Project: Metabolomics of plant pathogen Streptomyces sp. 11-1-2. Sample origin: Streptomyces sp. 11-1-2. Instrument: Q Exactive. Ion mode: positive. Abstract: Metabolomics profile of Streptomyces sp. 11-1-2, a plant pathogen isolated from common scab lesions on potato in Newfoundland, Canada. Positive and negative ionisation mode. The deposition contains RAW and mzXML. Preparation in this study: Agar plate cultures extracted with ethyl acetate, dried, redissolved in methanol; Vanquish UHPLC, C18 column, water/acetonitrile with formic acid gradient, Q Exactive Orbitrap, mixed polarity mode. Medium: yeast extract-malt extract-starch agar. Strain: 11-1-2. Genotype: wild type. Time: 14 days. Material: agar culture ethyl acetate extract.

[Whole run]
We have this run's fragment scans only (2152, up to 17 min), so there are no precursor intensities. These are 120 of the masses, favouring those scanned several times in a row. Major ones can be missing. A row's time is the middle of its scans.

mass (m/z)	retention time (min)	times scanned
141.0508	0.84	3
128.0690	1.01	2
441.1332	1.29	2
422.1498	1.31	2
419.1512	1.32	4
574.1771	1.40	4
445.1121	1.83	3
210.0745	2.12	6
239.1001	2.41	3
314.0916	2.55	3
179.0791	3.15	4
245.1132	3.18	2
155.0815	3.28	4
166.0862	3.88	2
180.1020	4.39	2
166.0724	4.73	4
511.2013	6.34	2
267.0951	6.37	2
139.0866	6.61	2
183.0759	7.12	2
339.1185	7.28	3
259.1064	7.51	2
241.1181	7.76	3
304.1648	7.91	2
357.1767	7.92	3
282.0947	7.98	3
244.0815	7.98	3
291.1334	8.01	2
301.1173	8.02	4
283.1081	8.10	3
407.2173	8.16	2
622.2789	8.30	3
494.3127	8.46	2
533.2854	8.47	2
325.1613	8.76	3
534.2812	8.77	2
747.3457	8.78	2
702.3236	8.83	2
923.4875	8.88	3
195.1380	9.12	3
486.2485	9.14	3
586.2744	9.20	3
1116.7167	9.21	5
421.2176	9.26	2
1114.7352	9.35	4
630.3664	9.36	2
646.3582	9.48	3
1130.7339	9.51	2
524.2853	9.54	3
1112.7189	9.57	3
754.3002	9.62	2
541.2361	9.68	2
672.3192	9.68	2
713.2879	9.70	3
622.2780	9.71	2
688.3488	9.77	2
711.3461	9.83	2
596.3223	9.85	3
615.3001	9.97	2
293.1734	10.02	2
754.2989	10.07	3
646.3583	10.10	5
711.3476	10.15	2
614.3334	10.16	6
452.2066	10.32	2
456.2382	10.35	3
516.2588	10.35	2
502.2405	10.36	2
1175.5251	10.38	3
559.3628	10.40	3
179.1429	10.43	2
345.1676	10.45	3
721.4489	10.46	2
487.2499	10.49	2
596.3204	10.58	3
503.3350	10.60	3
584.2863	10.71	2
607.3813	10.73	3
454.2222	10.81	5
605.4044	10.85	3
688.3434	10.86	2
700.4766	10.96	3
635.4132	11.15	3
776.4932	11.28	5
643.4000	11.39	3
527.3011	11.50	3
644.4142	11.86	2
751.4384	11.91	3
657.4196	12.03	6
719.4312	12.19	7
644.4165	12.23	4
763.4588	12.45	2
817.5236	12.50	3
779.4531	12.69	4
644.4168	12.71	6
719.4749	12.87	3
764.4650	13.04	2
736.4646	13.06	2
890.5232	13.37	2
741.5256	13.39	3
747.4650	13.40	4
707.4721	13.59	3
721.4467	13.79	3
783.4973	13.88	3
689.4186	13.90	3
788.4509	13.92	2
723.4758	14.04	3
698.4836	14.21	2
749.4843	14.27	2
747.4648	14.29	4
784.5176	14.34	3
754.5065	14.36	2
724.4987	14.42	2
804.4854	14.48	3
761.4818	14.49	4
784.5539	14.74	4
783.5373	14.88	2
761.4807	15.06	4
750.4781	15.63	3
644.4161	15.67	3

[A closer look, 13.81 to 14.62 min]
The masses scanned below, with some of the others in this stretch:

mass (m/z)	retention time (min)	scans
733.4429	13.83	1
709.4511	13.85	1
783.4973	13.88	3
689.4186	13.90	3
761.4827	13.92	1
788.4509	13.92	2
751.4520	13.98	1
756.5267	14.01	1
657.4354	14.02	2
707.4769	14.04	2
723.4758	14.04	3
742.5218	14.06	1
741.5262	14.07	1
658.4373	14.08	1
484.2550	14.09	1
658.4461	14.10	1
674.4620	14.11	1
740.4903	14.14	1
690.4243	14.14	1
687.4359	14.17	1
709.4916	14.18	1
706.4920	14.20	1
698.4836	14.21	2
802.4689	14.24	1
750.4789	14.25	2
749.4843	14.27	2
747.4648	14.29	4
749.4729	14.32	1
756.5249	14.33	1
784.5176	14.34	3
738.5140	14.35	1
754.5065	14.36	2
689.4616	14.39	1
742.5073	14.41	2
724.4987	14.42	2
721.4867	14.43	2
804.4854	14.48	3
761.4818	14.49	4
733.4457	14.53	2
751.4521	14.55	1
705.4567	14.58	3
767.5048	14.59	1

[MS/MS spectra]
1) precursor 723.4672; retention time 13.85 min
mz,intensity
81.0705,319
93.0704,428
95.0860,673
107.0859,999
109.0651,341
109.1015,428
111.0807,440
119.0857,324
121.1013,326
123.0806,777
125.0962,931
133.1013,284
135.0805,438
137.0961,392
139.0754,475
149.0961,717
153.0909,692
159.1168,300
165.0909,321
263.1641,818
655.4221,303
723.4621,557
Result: Candidate ion formulas, none certain: C40H67O11+, score 0.71. The first would be C40H66O11 as [M+H]+. If C40H67O11+: fragments: 655.4221 C39H59O8+, 263.1641 C16H23O3+, 165.0909 C10H13O2+, 159.1168 C12H15+, 153.0909 C9H13O2+, 149.0961 C10H13O+, 139.0754 C8H11O2+, 137.0961 C9H13O+, 135.0805 C9H11O+, 133.1013 C10H13+, 125.0962 C8H13O+, 123.0806 C8H11O+, 121.1013 C9H13+, 119.0857 C9H11+, 111.0807 C7H11O+, 109.1015 C8H13+, 109.0651 C7H9O+, 107.0859 C8H11+, 95.0860 C7H11+, 93.0704 C7H9+, 81.0705 C6H9+.

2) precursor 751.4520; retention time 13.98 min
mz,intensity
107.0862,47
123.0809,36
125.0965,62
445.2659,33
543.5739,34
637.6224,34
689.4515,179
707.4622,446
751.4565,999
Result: Losses from the precursor: CO2 to 707.4622. Small ions: 125.0965 C8H13O+, 123.0809 C8H11O+, 107.0862 C8H11+. Candidate ion formulas, none certain: C34H73O13P2+, score 0.25.

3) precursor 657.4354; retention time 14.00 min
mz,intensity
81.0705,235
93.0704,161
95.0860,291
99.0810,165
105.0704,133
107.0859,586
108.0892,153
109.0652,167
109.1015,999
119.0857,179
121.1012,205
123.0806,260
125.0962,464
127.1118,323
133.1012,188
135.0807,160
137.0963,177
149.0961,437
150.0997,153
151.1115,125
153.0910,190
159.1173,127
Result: Tentatively C=CC=CCCC1OC2CCC3(C)OC4C(O)CC5(C)OC(CCC=C(C)C(C)=CC=O)C(C)CC5OC4CC3OC2CCC1(C)O or a related isomer (C39H60O8, [M+H]+).
Peaks: 81.0705: C6H9+; 93.0704: C7H9+; 95.0860: C7H11+; 99.0810: C6H11O+; 105.0704: C8H9+; 107.0859: C8H11+; 109.0652: C7H9O+; 109.1015: C8H13+; 119.0857: C9H11+; 121.1012: C9H13+; 123.0806: C8H11O+; 125.0962: C8H13O+; 127.1118: C8H15O+; 133.1012: C10H13+; 135.0807: C9H11O+; 137.0963: C9H13O+; 149.0961: C10H13O+; 151.1115: C10H15O+; 153.0910: C9H13O2+; 159.1173: C12H15+
Structure candidates for C39H60O8 [M+H]+, most likely first: 20% C=CC=CCCC1OC2CCC3(C)OC4C(O)CC5(C)OC(CCC=C(C)C(C)=CC=O)C(C)CC5OC4CC3OC2CCC1(C)O; 10% C=CC=CCCC1CC(C)(O)CC2OC3CC4OC5CC(C)C(CCC=C(C)C(C)=CC=O)OC5(C)CC(O)C4OC3(C)CCC2O1; 70% not listed

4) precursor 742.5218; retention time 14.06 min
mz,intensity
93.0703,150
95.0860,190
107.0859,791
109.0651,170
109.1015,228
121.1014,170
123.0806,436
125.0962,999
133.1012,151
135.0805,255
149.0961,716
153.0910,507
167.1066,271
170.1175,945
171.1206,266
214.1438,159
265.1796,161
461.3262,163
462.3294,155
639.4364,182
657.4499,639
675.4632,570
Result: Small ions: 170.1175 C9H16NO2+, 149.0961 C10H13O+, 135.0805 C9H11O+, 133.1012 C10H13+, 125.0962 C8H13O+, 123.0806 C8H11O+, 121.1014 C9H13+, 109.1015 C8H13+, 109.0651 C7H9O+, 107.0859 C8H11+, 95.0860 C7H11+, 93.0703 C7H9+.

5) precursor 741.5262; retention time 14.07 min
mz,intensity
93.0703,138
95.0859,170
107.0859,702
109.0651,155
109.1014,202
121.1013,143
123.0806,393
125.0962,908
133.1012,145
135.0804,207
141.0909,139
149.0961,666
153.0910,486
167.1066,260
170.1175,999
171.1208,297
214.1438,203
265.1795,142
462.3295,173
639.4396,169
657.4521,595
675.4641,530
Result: Best ion formula, uncertain: C40H73N2O10+.
Peaks: 93.0703: C7H9+; 95.0859: C7H11+; 107.0859: C8H11+; 109.0651: C7H9O+; 109.1014: C8H13+; 121.1013: C9H13+; 123.0806: C8H11O+; 125.0962: C8H13O+; 133.1012: C10H13+; 135.0804: C9H11O+; 141.0909: C8H13O2+; 149.0961: C10H13O+; 153.0910: C9H13O2+; 167.1066: C10H15O2+; 170.1175: C9H16NO2+; 214.1438: C11H20NO3+; 265.1795: C16H25O3+; 639.4396: C38H59N2O6+

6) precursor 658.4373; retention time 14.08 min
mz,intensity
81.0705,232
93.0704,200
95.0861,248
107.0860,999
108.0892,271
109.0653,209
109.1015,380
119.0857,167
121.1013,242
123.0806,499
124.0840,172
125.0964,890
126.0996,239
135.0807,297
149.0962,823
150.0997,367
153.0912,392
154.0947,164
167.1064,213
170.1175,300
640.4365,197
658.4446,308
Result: Candidate ion formulas, none certain: C31H64NO13+, score 0.58. If C31H64NO13+: assigned ions: 170.1175 C9H16NO2+, 167.1064 C10H15O2+, 153.0912 C9H13O2+, 149.0962 C10H13O+, 135.0807 C9H11O+, 125.0964 C8H13O+, 123.0806 C8H11O+, 121.1013 C9H13+, 119.0857 C9H11+, 109.1015 C8H13+, 109.0653 C7H9O+, 107.0860 C8H11+, 95.0861 C7H11+, 93.0704 C7H9+, 81.0705 C6H9+.

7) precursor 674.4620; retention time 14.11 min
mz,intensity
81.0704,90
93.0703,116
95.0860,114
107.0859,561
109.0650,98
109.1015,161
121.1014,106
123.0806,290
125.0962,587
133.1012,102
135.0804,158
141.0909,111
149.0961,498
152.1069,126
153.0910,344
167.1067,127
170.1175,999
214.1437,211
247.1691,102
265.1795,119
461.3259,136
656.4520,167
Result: Best ion formula, uncertain: C39H64NO8+.
Peaks: 81.0704: C6H9+; 93.0703: C7H9+; 95.0860: C7H11+; 107.0859: C8H11+; 109.0650: C7H9O+; 109.1015: C8H13+; 121.1014: C9H13+; 123.0806: C8H11O+; 125.0962: C8H13O+; 133.1012: C10H13+; 135.0804: C9H11O+; 141.0909: C8H13O2+; 149.0961: C10H13O+; 152.1069: C9H14NO+; 153.0910: C9H13O2+; 167.1067: C10H15O2+; 170.1175: C9H16NO2+; 214.1437: C11H20NO3+; 247.1691: C16H23O2+; 265.1795: C16H25O3+; 461.3259: C28H45O5+; 656.4520: C39H62NO7+ (H2O lost)

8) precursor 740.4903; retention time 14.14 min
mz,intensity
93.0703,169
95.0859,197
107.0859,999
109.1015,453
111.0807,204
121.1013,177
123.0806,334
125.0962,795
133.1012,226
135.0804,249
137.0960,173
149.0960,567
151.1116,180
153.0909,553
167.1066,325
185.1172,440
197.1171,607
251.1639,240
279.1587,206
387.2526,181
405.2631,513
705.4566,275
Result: Small ions: 151.1116 C10H15O+, 149.0960 C10H13O+, 137.0960 C9H13O+, 135.0804 C9H11O+, 133.1012 C10H13+, 125.0962 C8H13O+, 123.0806 C8H11O+, 121.1013 C9H13+, 111.0807 C7H11O+, 109.1015 C8H13+, 107.0859 C8H11+, 95.0859 C7H11+, 93.0703 C7H9+.

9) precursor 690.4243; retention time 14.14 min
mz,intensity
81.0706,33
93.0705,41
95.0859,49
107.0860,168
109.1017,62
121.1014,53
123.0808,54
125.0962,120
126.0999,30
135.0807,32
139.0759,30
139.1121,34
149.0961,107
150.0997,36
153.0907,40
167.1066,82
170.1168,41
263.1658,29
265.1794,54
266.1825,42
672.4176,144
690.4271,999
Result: Small ions: 149.0961 C10H13O+, 139.1121 C9H15O+, 139.0759 C8H11O2+, 135.0807 C9H11O+, 125.0962 C8H13O+, 123.0808 C8H11O+, 121.1014 C9H13+, 109.1017 C8H13+, 107.0860 C8H11+, 95.0859 C7H11+.

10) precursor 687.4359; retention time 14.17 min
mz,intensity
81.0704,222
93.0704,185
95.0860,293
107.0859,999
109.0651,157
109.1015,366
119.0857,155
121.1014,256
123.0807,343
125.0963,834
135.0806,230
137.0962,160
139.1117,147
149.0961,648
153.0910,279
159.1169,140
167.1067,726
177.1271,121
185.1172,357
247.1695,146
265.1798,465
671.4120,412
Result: Small ions: 159.1169 C12H15+, 149.0961 C10H13O+, 139.1117 C9H15O+, 137.0962 C9H13O+, 135.0806 C9H11O+, 125.0963 C8H13O+, 123.0807 C8H11O+, 121.1014 C9H13+, 119.0857 C9H11+, 109.1015 C8H13+, 109.0651 C7H9O+, 107.0859 C8H11+, 95.0860 C7H11+, 93.0704 C7H9+, 81.0704 C6H9+. Candidate ion formulas, none certain: C38H65NaO7P+, score 0.09.

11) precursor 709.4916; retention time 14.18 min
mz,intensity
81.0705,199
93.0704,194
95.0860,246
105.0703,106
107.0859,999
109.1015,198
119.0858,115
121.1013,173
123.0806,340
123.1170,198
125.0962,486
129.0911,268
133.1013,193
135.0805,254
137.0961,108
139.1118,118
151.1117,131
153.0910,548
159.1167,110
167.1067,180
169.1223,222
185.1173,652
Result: Likely formula C40H68O10 ([M+H]+, ion C40H69O10+).
Peaks: 81.0705: C6H9+; 93.0704: C7H9+; 95.0860: C7H11+; 105.0703: C8H9+; 107.0859: C8H11+; 109.1015: C8H13+; 119.0858: C9H11+; 121.1013: C9H13+; 123.0806: C8H11O+; 123.1170: C9H15+; 125.0962: C8H13O+; 129.0911: C7H13O2+; 133.1013: C10H13+; 135.0805: C9H11O+; 137.0961: C9H13O+; 139.1118: C9H15O+; 151.1117: C10H15O+; 153.0910: C9H13O2+; 159.1167: C12H15+; 167.1067: C10H15O2+; 169.1223: C10H17O2+; 185.1173: C10H17O3+

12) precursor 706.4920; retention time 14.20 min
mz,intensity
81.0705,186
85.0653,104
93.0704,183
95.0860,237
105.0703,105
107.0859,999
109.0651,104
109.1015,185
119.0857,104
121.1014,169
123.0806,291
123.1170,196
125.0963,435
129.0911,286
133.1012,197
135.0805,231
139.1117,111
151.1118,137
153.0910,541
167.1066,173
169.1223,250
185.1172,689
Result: Small ions: 169.1223 C10H17O2+, 151.1118 C10H15O+, 139.1117 C9H15O+, 135.0805 C9H11O+, 133.1012 C10H13+, 129.0911 C7H13O2+, 125.0963 C8H13O+, 123.1170 C9H15+, 123.0806 C8H11O+, 121.1014 C9H13+, 119.0857 C9H11+, 109.1015 C8H13+, 109.0651 C7H9O+, 107.0859 C8H11+, 105.0703 C8H9+, 95.0860 C7H11+, 93.0704 C7H9+, 85.0653 C5H9O+, 81.0705 C6H9+.

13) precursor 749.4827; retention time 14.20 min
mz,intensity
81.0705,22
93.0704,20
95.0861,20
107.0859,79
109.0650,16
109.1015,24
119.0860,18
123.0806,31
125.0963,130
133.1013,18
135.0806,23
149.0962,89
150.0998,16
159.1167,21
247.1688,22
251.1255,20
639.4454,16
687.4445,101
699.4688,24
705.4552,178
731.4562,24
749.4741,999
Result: Small ions: 159.1167 C12H15+, 149.0962 C10H13O+, 135.0806 C9H11O+, 133.1013 C10H13+, 125.0963 C8H13O+, 123.0806 C8H11O+, 119.0860 C9H11+, 109.1015 C8H13+, 109.0650 C7H9O+, 107.0859 C8H11+, 95.0861 C7H11+, 93.0704 C7H9+.

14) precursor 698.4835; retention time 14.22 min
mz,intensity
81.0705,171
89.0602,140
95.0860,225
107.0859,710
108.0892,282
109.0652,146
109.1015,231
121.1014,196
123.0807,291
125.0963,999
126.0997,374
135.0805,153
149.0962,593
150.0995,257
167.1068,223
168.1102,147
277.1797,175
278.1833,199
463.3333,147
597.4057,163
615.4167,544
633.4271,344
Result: Likely formula C38H64O10 ([M+NH4]+, ion C38H68NO10+).
Peaks: 81.0705: C6H9+; 95.0860: C7H11+; 107.0859: C8H11+; 109.0652: C7H9O+; 109.1015: C8H13+; 121.1014: C9H13+; 123.0807: C8H11O+; 125.0963: C8H13O+; 135.0805: C9H11O+; 149.0962: C10H13O+; 167.1068: C10H15O2+; 277.1797: C17H25O3+

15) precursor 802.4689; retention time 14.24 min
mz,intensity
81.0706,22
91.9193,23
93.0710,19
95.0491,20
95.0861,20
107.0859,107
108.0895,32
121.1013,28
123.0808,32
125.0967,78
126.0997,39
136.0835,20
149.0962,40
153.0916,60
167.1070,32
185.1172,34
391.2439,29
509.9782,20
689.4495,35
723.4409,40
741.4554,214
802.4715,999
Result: Small ions: 167.1070 C10H15O2+, 153.0916 C9H13O2+, 149.0962 C10H13O+, 125.0967 C8H13O+, 123.0808 C8H11O+, 121.1013 C9H13+, 107.0859 C8H11+, 95.0861 C7H11+, 95.0491 C6H7O+.

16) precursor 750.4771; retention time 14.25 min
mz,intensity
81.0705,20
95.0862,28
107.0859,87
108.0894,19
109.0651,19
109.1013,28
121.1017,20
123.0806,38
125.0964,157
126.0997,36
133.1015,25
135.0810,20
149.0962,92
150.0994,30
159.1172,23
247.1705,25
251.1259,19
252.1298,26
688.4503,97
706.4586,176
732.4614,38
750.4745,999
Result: Small ions: 159.1172 C12H15+, 149.0962 C10H13O+, 135.0810 C9H11O+, 133.1015 C10H13+, 125.0964 C8H13O+, 123.0806 C8H11O+, 121.1017 C9H13+, 109.1013 C8H13+, 109.0651 C7H9O+, 107.0859 C8H11+, 95.0862 C7H11+.

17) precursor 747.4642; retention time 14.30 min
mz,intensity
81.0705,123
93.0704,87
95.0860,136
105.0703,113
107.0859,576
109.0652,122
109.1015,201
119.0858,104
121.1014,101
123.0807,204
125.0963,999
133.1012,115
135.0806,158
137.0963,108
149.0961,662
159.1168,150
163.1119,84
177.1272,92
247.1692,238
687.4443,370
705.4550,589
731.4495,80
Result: [M+Na]+ of C40H68O11; probably Nigericin, COC1CC(CC2CCC(C)C(C(C)C(=O)O)O2)OC2(OC(C)(C3CCC(C)(C4OC(C5OC(O)(CO)C(C)CC5C)CC4C)O3)CC2C)C1C or a near isomer. This ion alone may not settle the call.
Peaks: 81.0705: C6H9+; 93.0704: C7H9+; 95.0860: C7H11+; 105.0703: C8H9+; 107.0859: C8H11+; 109.0652: C7H9O+; 109.1015: C8H13+; 119.0858: C9H11+; 121.1014: C9H13+; 123.0807: C8H11O+; 125.0963: C8H13O+; 133.1012: C10H13+; 135.0806: C9H11O+; 137.0963: C9H13O+; 149.0961: C10H13O+; 159.1168: C12H15+; 163.1119: C11H15O+; 177.1272: C12H17O+; 247.1692: C16H23O2+; 687.4443: C38H64NaO9+ (C2H4O2 lost); 705.4550: C38H66NaO10+ (C2H2O lost)

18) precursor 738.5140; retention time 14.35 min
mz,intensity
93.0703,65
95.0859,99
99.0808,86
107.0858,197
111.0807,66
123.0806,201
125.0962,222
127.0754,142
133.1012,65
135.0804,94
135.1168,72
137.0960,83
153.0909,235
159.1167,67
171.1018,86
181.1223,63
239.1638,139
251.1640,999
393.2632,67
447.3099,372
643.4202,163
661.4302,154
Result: Best ion formula, uncertain: C41H72NO10+. This ion alone may not settle the call.
Peaks: 93.0703: C7H9+; 95.0859: C7H11+; 99.0808: C6H11O+; 107.0858: C8H11+; 111.0807: C7H11O+; 123.0806: C8H11O+; 125.0962: C8H13O+; 127.0754: C7H11O2+; 133.1012: C10H13+; 135.0804: C9H11O+; 135.1168: C10H15+; 137.0960: C9H13O+; 153.0909: C9H13O2+; 159.1167: C12H15+; 171.1018: C9H15O3+; 181.1223: C11H17O2+; 239.1638: C14H23O3+; 251.1640: C15H23O3+; 393.2632: C23H37O5+; 447.3099: C27H43O5+; 643.4202: C38H59O8+; 661.4302: C38H61O9+

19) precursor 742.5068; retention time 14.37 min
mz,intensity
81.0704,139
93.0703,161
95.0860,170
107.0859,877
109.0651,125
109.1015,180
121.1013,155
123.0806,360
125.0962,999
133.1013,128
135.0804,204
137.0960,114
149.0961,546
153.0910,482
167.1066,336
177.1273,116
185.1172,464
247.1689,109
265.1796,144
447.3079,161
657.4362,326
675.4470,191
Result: [M+NH4]+ of C40H68O11; best candidate, uncertain: Nigericin, COC1CC(CC2CCC(C)C(C(C)C(=O)O)O2)OC2(OC(C)(C3CCC(C)(C4OC(C5OC(O)(CO)C(C)CC5C)CC4C)O3)CC2C)C1C.
Peaks: 81.0704: C6H9+; 93.0703: C7H9+; 95.0860: C7H11+; 107.0859: C8H11+; 109.0651: C7H9O+; 109.1015: C8H13+; 121.1013: C9H13+; 123.0806: C8H11O+; 125.0962: C8H13O+; 133.1013: C10H13+; 135.0804: C9H11O+; 137.0960: C9H13O+; 149.0961: C10H13O+; 153.0910: C9H13O2+; 167.1066: C10H15O2+; 177.1273: C12H17O+; 185.1172: C10H17O3+; 247.1689: C16H23O2+; 265.1796: C16H25O3+; 657.4362: C39H61O8+; 675.4470: C39H63O9+
Structure candidates for C40H68O11 [M+NH4]+, most likely first: 52% Nigericin, COC1CC(CC2CCC(C)C(C(C)C(=O)O)O2)OC2(OC(C)(C3CCC(C)(C4OC(C5OC(O)(CO)C(C)CC5C)CC4C)O3)CC2C)C1C; 12% Abierixin, COC1CC(CC(O)CCC(C)C=C(C)C(=O)O)OC2(OC(C)(C3CCC(C)(C4OC(C5OC(O)(CO)C(C)CC5C)CC4C)O3)CC2C)C1C; 4% CC1CC(C)C(O)(CO)OC1C1CC(C)C(C2(C)CCC(C3(C)CC(C)C4(OC(CC5CCC(C)C(C(C)C(=O)O)O5)CC(CO)C4C)O3)O2)O1; 32% not listed

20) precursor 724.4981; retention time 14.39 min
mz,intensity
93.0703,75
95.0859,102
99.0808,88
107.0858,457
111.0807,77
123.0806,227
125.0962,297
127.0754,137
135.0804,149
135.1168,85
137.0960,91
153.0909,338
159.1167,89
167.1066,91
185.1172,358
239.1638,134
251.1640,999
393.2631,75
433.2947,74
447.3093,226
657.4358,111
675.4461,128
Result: Small ions: 159.1167 C12H15+, 137.0960 C9H13O+, 135.1168 C10H15+, 135.0804 C9H11O+, 127.0754 C7H11O2+, 125.0962 C8H13O+, 123.0806 C8H11O+, 111.0807 C7H11O+, 107.0858 C8H11+, 99.0808 C6H11O+, 95.0859 C7H11+, 93.0703 C7H9+. Candidate ion formulas, none certain: C40H70NO10+, score 0.48.

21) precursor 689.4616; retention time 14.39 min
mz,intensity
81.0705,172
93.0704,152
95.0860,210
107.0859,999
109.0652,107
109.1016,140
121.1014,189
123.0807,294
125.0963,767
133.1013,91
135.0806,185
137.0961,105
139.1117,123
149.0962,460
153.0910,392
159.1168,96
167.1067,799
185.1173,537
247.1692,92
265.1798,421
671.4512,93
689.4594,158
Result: Appears at about the same time as scan 19, and the two masses fit one molecule, C40H68O11, as [M+NH4]+ there and [M+H-2H2O]+ here. The ion is then C40H65O9+.
Peaks: 81.0705: C6H9+; 93.0704: C7H9+; 95.0860: C7H11+; 107.0859: C8H11+; 109.0652: C7H9O+; 109.1016: C8H13+; 121.1014: C9H13+; 123.0807: C8H11O+; 125.0963: C8H13O+; 133.1013: C10H13+; 135.0806: C9H11O+; 137.0961: C9H13O+; 139.1117: C9H15O+; 149.0962: C10H13O+; 153.0910: C9H13O2+; 159.1168: C12H15+; 167.1067: C10H15O2+; 185.1173: C10H17O3+; 247.1692: C16H23O2+; 265.1798: C16H25O3+; 671.4512: C40H63O8+ (H2O lost); 689.4594: precursor

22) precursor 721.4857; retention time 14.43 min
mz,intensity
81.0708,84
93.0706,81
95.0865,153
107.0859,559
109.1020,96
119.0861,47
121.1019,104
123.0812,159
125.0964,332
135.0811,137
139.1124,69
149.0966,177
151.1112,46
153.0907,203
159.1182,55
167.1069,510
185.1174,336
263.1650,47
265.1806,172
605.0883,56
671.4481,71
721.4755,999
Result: Likely formula C41H68O10 ([M+H]+, ion C41H69O10+).
Peaks: 81.0708: C6H9+; 93.0706: C7H9+; 95.0865: C7H11+; 107.0859: C8H11+; 109.1020: C8H13+; 119.0861: C9H11+; 121.1019: C9H13+; 123.0812: C8H11O+; 125.0964: C8H13O+; 135.0811: C9H11O+; 139.1124: C9H15O+; 149.0966: C10H13O+; 151.1112: C10H15O+; 153.0907: C9H13O2+; 167.1069: C10H15O2+; 185.1174: C10H17O3+; 263.1650: C16H23O3+; 265.1806: C16H25O3+
Structure candidates for C41H68O10 [M+H]+, most likely first: 10% COC(=O)C(C)C1OC(CC2CC(OC)C(C)C3(O2)OC(C)(C2CCC(C)(C4OC(C5OC(C=O)C(C)CC5C)CC4C)O2)CC3C)CCC1C (in silico); 90% not listed

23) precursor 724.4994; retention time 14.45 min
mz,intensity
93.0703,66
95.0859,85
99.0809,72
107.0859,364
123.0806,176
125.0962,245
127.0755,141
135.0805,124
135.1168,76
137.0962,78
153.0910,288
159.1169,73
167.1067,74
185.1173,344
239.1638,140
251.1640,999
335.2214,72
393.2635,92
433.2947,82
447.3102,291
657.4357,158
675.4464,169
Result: Ion formula C40H70NO10+; adduct and structure open. This ion alone may not settle the call.
Peaks: 93.0703: C7H9+; 95.0859: C7H11+; 99.0809: C6H11O+; 107.0859: C8H11+; 123.0806: C8H11O+; 125.0962: C8H13O+; 127.0755: C7H11O2+; 135.0805: C9H11O+; 135.1168: C10H15+; 137.0962: C9H13O+; 153.0910: C9H13O2+; 159.1169: C12H15+; 167.1067: C10H15O2+; 185.1173: C10H17O3+; 239.1638: C14H23O3+; 251.1640: C15H23O3+; 335.2214: C20H31O4+; 393.2635: C23H37O5+; 433.2947: C26H41O5+; 447.3102: C27H43O5+; 657.4357: C39H61O8+; 675.4464: C39H63O9+

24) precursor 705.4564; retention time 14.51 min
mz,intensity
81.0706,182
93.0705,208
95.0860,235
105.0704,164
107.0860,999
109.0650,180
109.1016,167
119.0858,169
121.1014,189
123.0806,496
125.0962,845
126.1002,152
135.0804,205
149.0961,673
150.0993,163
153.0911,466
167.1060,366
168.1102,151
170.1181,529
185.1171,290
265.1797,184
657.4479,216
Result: Best ion formula, uncertain: C40H65O10+.
Peaks: 81.0706: C6H9+; 93.0705: C7H9+; 95.0860: C7H11+; 105.0704: C8H9+; 107.0860: C8H11+; 109.0650: C7H9O+; 109.1016: C8H13+; 119.0858: C9H11+; 121.1014: C9H13+; 123.0806: C8H11O+; 125.0962: C8H13O+; 135.0804: C9H11O+; 149.0961: C10H13O+; 153.0911: C9H13O2+; 167.1060: C10H15O2+; 185.1171: C10H17O3+; 265.1797: C16H25O3+

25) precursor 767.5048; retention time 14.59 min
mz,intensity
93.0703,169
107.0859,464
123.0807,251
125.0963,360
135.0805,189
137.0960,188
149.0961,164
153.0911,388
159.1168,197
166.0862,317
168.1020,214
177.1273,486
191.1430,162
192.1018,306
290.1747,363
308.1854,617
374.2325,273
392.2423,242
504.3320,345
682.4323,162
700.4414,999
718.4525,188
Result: Small ions: 159.1168 C12H15+, 149.0961 C10H13O+, 137.0960 C9H13O+, 135.0805 C9H11O+, 125.0963 C8H13O+, 123.0807 C8H11O+, 107.0859 C8H11+, 93.0703 C7H9+.

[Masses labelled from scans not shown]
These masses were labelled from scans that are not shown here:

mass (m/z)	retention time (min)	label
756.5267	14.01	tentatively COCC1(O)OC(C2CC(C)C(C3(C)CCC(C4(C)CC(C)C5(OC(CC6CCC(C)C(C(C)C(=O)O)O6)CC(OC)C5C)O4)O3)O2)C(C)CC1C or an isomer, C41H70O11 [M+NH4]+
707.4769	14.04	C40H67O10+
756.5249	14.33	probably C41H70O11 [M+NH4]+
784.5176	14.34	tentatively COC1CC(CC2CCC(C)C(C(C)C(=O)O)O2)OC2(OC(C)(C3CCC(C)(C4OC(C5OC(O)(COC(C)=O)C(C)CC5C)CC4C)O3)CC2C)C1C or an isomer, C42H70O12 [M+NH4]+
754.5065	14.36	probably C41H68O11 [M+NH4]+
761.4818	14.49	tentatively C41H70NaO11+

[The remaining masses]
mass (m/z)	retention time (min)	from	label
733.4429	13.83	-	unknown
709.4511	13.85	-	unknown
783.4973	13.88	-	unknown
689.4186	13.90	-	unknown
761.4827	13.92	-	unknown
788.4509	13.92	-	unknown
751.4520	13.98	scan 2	unknown
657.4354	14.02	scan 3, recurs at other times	tentatively C=CC=CCCC1OC2CCC3(C)OC4C(O)CC5(C)OC(CCC=C(C)C(C)=CC=O)C(C)CC5OC4CC3OC2CCC1(C)O or an isomer, C39H60O8 [M+H]+ (perhaps background, or a peak's tail)
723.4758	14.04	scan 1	unknown
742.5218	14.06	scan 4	unknown
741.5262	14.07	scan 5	tentatively C40H73N2O10+
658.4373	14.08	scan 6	unknown
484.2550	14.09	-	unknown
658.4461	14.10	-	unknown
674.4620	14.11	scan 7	tentatively C39H64NO8+
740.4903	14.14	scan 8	unknown
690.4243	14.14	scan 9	unknown
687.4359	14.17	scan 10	unknown
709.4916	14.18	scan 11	probably C40H68O10 [M+H]+
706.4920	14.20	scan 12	unknown
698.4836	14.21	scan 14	probably C38H64O10 [M+NH4]+
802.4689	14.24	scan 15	unknown
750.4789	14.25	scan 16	unknown
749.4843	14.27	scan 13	unknown
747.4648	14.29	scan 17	likely Nigericin or an isomer, C40H68O11 [M+Na]+
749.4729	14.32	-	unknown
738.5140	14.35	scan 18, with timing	probably [M+NH4]+ of the molecule that gives 721.4867 (C41H68O10)
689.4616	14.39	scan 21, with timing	probably [M+H-2H2O]+ of the molecule that gives 742.5073 (tentatively Nigericin)
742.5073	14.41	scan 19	tentatively Nigericin, C40H68O11 [M+NH4]+
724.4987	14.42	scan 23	probably C40H70NO10+
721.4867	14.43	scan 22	probably C41H68O10 [M+H]+
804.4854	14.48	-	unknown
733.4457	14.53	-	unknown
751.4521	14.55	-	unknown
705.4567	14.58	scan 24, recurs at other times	tentatively C40H65O10+ (perhaps background, or a peak's tail)
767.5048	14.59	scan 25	unknown

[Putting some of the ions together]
- At 14.41 min, 2 masses probably come from one molecule, tentatively Nigericin (C40H68O11): 742.5073 [M+NH4]+ and 689.4616 [M+H-2H2O]+.
- At 14.43 min, 2 masses probably come from one molecule, C41H68O10: 721.4867 [M+H]+ and 738.5140 [M+NH4]+.